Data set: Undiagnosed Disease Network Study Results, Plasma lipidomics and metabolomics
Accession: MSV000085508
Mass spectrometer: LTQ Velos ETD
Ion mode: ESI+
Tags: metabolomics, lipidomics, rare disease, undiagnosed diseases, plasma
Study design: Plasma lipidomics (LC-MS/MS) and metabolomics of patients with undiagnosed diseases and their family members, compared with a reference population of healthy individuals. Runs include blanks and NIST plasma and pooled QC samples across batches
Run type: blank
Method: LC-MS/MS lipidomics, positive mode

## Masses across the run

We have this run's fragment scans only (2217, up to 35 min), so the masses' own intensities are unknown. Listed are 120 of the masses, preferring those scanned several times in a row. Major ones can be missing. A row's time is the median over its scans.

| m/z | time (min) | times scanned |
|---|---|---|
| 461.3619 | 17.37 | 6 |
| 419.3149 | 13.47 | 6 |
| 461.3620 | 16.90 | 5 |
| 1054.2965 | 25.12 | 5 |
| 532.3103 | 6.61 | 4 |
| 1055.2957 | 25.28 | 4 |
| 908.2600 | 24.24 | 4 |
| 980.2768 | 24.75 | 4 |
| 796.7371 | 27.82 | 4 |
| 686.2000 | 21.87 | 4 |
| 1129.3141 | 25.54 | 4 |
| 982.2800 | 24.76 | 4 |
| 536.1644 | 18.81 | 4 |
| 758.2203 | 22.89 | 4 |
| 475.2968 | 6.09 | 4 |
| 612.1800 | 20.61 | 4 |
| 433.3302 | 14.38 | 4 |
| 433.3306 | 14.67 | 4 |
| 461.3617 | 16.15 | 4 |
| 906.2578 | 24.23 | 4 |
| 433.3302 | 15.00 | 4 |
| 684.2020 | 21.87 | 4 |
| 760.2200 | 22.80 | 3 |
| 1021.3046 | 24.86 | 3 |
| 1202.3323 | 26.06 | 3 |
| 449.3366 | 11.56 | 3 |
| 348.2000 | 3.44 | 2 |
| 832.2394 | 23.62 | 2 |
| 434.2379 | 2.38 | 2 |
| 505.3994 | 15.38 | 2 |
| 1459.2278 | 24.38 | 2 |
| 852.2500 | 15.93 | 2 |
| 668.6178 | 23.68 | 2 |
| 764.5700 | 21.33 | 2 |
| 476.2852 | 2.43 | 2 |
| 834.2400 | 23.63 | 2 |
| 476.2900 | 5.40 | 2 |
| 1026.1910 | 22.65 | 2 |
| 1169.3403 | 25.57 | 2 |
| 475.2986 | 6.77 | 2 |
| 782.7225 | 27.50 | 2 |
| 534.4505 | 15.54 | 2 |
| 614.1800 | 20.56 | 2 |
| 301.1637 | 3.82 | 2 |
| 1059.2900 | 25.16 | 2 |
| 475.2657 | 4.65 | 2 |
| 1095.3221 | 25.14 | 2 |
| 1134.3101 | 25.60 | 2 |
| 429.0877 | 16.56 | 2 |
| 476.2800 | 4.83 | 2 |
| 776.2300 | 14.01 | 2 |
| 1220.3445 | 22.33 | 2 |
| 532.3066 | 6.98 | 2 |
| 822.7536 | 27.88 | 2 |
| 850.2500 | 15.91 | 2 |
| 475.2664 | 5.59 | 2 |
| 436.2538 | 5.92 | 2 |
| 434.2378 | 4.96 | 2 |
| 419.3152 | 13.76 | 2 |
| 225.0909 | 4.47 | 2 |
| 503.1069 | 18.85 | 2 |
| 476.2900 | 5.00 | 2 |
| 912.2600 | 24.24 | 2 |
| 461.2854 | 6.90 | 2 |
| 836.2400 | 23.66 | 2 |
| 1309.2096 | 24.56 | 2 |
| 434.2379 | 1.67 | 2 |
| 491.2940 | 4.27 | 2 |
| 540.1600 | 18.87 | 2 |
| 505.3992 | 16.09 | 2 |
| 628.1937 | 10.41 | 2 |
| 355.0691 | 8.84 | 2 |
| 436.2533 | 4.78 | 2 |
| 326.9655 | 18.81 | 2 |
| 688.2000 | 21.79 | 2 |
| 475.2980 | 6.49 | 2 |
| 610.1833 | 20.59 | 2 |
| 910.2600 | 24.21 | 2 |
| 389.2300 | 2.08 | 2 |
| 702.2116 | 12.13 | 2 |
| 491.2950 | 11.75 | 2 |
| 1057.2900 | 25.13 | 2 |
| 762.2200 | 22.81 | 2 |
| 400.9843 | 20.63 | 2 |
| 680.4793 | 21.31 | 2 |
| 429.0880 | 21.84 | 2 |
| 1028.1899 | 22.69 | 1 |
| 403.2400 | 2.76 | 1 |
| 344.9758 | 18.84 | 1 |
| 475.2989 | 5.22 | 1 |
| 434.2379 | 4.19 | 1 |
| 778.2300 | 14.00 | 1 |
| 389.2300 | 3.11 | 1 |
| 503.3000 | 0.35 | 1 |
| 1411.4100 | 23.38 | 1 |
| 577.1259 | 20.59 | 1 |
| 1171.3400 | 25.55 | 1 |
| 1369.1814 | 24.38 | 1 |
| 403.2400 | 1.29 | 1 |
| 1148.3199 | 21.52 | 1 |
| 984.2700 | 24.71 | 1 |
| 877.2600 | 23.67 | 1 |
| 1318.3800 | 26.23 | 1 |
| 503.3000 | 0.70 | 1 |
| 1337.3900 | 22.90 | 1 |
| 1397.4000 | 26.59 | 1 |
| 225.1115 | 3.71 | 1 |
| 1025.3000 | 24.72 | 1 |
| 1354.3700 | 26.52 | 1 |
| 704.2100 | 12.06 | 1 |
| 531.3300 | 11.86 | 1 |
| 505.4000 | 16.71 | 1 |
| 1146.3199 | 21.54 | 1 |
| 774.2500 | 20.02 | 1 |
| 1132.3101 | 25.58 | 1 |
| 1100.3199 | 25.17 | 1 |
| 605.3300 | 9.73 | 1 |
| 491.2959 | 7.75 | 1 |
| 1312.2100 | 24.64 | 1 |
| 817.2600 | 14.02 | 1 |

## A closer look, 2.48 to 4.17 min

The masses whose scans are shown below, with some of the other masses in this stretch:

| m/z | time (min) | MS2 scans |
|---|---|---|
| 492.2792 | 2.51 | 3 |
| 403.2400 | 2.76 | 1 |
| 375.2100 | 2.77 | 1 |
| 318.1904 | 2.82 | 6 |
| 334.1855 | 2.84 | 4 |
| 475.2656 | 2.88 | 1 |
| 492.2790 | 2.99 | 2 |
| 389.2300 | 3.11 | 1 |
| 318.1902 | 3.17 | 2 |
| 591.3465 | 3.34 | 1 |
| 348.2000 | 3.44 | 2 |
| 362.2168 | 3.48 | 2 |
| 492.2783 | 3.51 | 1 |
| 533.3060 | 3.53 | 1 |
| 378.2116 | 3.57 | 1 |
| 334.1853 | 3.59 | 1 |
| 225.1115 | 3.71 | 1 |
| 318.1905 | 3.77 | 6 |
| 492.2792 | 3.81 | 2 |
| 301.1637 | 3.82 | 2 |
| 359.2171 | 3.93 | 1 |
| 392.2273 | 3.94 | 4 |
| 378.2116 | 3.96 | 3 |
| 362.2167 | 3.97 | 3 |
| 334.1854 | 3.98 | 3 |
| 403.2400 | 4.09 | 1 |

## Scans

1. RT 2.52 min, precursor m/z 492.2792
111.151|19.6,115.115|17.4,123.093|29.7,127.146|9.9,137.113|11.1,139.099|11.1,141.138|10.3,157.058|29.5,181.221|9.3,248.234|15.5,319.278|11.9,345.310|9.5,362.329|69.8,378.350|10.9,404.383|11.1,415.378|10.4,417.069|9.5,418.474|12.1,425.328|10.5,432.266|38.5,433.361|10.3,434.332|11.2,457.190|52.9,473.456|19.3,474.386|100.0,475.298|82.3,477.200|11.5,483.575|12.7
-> The ion is C23H42NO10+. This scan alone may not settle the call.

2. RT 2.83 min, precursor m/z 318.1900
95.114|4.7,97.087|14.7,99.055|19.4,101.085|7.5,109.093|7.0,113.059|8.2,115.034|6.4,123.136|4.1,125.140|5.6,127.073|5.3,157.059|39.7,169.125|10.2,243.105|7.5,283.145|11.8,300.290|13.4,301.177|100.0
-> The ion is C15H28NO6+. This scan alone may not settle the call. Much of the strong signal is not assigned to this ion.

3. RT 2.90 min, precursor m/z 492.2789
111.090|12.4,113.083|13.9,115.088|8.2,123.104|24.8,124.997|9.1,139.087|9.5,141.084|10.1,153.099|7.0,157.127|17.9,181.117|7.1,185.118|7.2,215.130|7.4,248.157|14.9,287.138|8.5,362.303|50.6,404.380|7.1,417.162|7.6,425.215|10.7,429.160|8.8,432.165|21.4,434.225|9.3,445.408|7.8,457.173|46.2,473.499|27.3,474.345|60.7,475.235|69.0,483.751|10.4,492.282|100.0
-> The ion is C23H42NO10+. This scan alone may not settle the call.

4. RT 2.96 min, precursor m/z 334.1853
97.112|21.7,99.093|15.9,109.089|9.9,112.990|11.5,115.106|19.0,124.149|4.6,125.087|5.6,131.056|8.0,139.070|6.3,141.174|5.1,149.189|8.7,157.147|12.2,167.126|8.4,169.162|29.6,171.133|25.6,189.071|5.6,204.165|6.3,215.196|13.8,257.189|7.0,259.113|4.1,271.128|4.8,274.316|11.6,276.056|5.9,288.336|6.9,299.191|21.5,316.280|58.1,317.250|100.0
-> The ion is C15H28NO7+. This scan alone may not settle the call. Much of the strong signal is not assigned to this ion.

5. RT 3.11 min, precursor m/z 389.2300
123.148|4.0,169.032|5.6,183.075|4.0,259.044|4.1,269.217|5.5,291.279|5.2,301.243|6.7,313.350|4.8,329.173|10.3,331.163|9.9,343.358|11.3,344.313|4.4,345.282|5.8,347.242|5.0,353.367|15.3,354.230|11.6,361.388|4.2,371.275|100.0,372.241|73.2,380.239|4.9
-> Ion formula probably C21H34NaO5+. This scan alone may not settle the call. Much of the strong signal is not assigned to this ion.

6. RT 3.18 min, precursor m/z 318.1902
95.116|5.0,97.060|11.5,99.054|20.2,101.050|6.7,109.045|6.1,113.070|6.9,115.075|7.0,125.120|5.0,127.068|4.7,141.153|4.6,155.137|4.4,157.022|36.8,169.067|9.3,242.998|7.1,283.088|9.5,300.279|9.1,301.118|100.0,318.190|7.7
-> The ion is C15H28NO6+. This scan alone may not settle the call. Much of the strong signal is not assigned to this ion.

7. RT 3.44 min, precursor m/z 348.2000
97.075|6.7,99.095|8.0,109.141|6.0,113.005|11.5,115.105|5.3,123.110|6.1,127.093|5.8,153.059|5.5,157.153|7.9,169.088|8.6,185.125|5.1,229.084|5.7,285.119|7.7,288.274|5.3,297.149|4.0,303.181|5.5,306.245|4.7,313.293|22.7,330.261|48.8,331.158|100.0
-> Ion formula probably C16H30NO7+. This scan alone may not settle the call. Much of the strong signal is not assigned to this ion.

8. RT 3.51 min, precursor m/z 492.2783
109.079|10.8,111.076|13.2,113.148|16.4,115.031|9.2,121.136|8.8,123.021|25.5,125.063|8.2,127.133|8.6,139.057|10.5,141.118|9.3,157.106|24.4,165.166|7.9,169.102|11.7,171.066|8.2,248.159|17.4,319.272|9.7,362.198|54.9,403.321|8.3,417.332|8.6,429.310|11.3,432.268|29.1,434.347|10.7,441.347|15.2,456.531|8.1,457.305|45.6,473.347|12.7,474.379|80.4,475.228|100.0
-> Ion formula probably C23H42NO10+. This scan alone may not settle the call.

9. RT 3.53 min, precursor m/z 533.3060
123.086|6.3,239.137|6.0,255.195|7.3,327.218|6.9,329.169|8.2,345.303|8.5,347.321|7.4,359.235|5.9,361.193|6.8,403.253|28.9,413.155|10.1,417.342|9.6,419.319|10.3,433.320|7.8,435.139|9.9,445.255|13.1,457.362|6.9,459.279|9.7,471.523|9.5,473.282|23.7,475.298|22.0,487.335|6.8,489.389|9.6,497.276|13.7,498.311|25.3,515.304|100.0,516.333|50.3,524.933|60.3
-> Ion formula probably C25H45N2O10+. Another ion of the same compound would help confirm this.

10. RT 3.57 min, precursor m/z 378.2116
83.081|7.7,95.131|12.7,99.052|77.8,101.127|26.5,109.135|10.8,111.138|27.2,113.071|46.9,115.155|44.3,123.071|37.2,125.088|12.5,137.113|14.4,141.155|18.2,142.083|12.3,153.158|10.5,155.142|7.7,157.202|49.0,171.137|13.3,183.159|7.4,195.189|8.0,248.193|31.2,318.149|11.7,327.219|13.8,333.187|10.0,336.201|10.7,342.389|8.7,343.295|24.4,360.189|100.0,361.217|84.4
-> Ion formula probably C17H32NO8+. This scan alone may not settle the call. Much of the strong signal is not assigned to this ion.

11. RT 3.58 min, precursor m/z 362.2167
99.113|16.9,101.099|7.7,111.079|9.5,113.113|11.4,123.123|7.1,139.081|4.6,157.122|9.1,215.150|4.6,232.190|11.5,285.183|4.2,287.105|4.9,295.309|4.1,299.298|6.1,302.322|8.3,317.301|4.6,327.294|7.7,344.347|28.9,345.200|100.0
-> The ion is C17H32NO7+. This scan alone may not settle the call. Much of the strong signal is not assigned to this ion.

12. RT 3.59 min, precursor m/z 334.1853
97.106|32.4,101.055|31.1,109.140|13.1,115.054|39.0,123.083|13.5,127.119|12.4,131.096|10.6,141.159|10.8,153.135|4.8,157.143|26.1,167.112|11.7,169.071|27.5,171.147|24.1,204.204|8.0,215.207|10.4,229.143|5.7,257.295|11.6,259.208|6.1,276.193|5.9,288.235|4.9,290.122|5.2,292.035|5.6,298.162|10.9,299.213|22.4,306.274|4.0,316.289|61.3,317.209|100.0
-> The ion is C15H28NO7+. This scan alone may not settle the call. Much of the strong signal is not assigned to this ion.

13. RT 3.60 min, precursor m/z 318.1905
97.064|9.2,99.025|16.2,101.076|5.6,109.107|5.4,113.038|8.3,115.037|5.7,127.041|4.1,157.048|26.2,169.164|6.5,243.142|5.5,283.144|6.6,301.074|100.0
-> The ion is C15H28NO6+. This scan alone may not settle the call. Much of the strong signal is not assigned to this ion.

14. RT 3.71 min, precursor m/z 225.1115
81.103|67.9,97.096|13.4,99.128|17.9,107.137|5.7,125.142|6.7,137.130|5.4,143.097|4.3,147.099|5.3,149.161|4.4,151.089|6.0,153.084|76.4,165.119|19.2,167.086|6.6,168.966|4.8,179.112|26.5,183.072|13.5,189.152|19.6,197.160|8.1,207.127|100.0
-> The ion is C12H17O4+. This scan alone may not settle the call. Much of the strong signal is not assigned to this ion.

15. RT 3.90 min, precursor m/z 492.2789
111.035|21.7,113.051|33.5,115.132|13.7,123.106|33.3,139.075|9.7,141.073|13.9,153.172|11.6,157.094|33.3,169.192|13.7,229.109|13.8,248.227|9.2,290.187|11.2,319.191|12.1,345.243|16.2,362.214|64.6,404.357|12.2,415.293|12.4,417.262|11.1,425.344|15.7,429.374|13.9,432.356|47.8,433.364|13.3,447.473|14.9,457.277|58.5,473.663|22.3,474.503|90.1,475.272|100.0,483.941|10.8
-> The ion is C23H42NO10+. This scan alone may not settle the call.

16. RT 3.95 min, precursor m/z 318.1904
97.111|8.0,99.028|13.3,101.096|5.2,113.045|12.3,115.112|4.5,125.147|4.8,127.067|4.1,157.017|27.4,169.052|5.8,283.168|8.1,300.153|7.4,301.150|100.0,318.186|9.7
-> The ion is C15H28NO6+. This scan alone may not settle the call.

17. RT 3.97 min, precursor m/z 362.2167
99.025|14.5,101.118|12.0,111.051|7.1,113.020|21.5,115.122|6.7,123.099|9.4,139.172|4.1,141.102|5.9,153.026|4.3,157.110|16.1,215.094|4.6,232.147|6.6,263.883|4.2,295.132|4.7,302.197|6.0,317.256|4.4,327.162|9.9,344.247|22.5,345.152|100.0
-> The ion is C17H32NO7+. This scan alone may not settle the call. Much of the strong signal is not assigned to this ion.

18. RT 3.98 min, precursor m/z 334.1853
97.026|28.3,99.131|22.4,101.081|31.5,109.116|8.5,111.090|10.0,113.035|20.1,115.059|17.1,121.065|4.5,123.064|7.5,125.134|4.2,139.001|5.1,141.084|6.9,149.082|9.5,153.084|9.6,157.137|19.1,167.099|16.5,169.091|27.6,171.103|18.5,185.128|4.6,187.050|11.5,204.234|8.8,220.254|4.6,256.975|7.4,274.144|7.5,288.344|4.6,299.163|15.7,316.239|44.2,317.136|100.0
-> The ion is C15H28NO7+. This scan alone may not settle the call. Much of the strong signal is not assigned to this ion.

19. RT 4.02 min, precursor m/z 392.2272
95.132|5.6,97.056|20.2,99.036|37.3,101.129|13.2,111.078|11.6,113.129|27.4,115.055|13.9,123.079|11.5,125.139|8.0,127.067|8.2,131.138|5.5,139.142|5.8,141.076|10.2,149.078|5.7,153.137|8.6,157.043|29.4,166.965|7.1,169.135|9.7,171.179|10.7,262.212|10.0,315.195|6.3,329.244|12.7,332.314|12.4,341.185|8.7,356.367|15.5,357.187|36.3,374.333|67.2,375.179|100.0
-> Ion formula probably C18H34NO8+. This scan alone may not settle the call.

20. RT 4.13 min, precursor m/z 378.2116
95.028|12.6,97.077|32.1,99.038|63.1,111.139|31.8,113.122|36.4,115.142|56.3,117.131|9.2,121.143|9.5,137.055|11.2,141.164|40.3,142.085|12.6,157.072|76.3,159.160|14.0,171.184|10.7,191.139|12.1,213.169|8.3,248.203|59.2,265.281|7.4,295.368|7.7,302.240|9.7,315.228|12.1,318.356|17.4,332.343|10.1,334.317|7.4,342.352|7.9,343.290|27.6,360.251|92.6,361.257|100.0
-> Low-mass fragments fit 159.160 C7H19N4+.

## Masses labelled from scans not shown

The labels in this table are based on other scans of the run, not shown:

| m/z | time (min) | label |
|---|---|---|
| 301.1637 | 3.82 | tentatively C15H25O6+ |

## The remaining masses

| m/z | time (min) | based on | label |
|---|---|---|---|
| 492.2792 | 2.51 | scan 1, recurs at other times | probably C23H42NO10+ (perhaps background, or a peak's tail) |
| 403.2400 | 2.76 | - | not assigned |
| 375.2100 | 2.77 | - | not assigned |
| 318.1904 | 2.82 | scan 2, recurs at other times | probably C15H28NO6+ (the spectrum may be mixed) (perhaps background, or a peak's tail) |
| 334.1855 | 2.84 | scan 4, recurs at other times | probably C15H28NO7+ (the spectrum may be mixed) (perhaps background, or a peak's tail) |
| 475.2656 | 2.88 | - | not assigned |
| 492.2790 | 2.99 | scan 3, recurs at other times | probably C23H42NO10+ (perhaps background, or a peak's tail) |
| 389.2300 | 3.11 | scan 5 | tentatively C21H34NaO5+ (the spectrum may be mixed) |
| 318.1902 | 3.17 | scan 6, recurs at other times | probably C15H28NO6+ (the spectrum may be mixed) (perhaps background, or a peak's tail) |
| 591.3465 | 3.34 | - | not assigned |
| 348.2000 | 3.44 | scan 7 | tentatively C16H30NO7+ (the spectrum may be mixed) |
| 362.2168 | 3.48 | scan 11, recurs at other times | probably C17H32NO7+ (the spectrum may be mixed) (perhaps background, or a peak's tail) |
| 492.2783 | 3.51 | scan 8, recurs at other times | tentatively C23H42NO10+ (perhaps background, or a peak's tail) |
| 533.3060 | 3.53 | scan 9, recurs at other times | tentatively C25H45N2O10+ (perhaps background, or a peak's tail) |
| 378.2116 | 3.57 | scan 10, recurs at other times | tentatively C17H32NO8+ (the spectrum may be mixed) (perhaps background, or a peak's tail) |
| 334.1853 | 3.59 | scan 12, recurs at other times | probably C15H28NO7+ (the spectrum may be mixed) (perhaps background, or a peak's tail) |
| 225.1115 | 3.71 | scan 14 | probably C12H17O4+ (the spectrum may be mixed) |
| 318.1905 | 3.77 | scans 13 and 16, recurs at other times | probably C15H28NO6+ (the spectrum may be mixed) (perhaps background, or a peak's tail) |
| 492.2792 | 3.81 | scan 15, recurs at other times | probably C23H42NO10+ (perhaps background, or a peak's tail) |
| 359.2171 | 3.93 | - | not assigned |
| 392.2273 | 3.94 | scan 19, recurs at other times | tentatively C18H34NO8+ (perhaps background, or a peak's tail) |
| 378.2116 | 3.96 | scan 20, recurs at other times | not assigned (perhaps background, or a peak's tail) |
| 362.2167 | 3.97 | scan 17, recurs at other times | probably C17H32NO7+ (the spectrum may be mixed) (perhaps background, or a peak's tail) |
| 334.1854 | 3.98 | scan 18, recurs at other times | probably C15H28NO7+ (the spectrum may be mixed) (perhaps background, or a peak's tail) |
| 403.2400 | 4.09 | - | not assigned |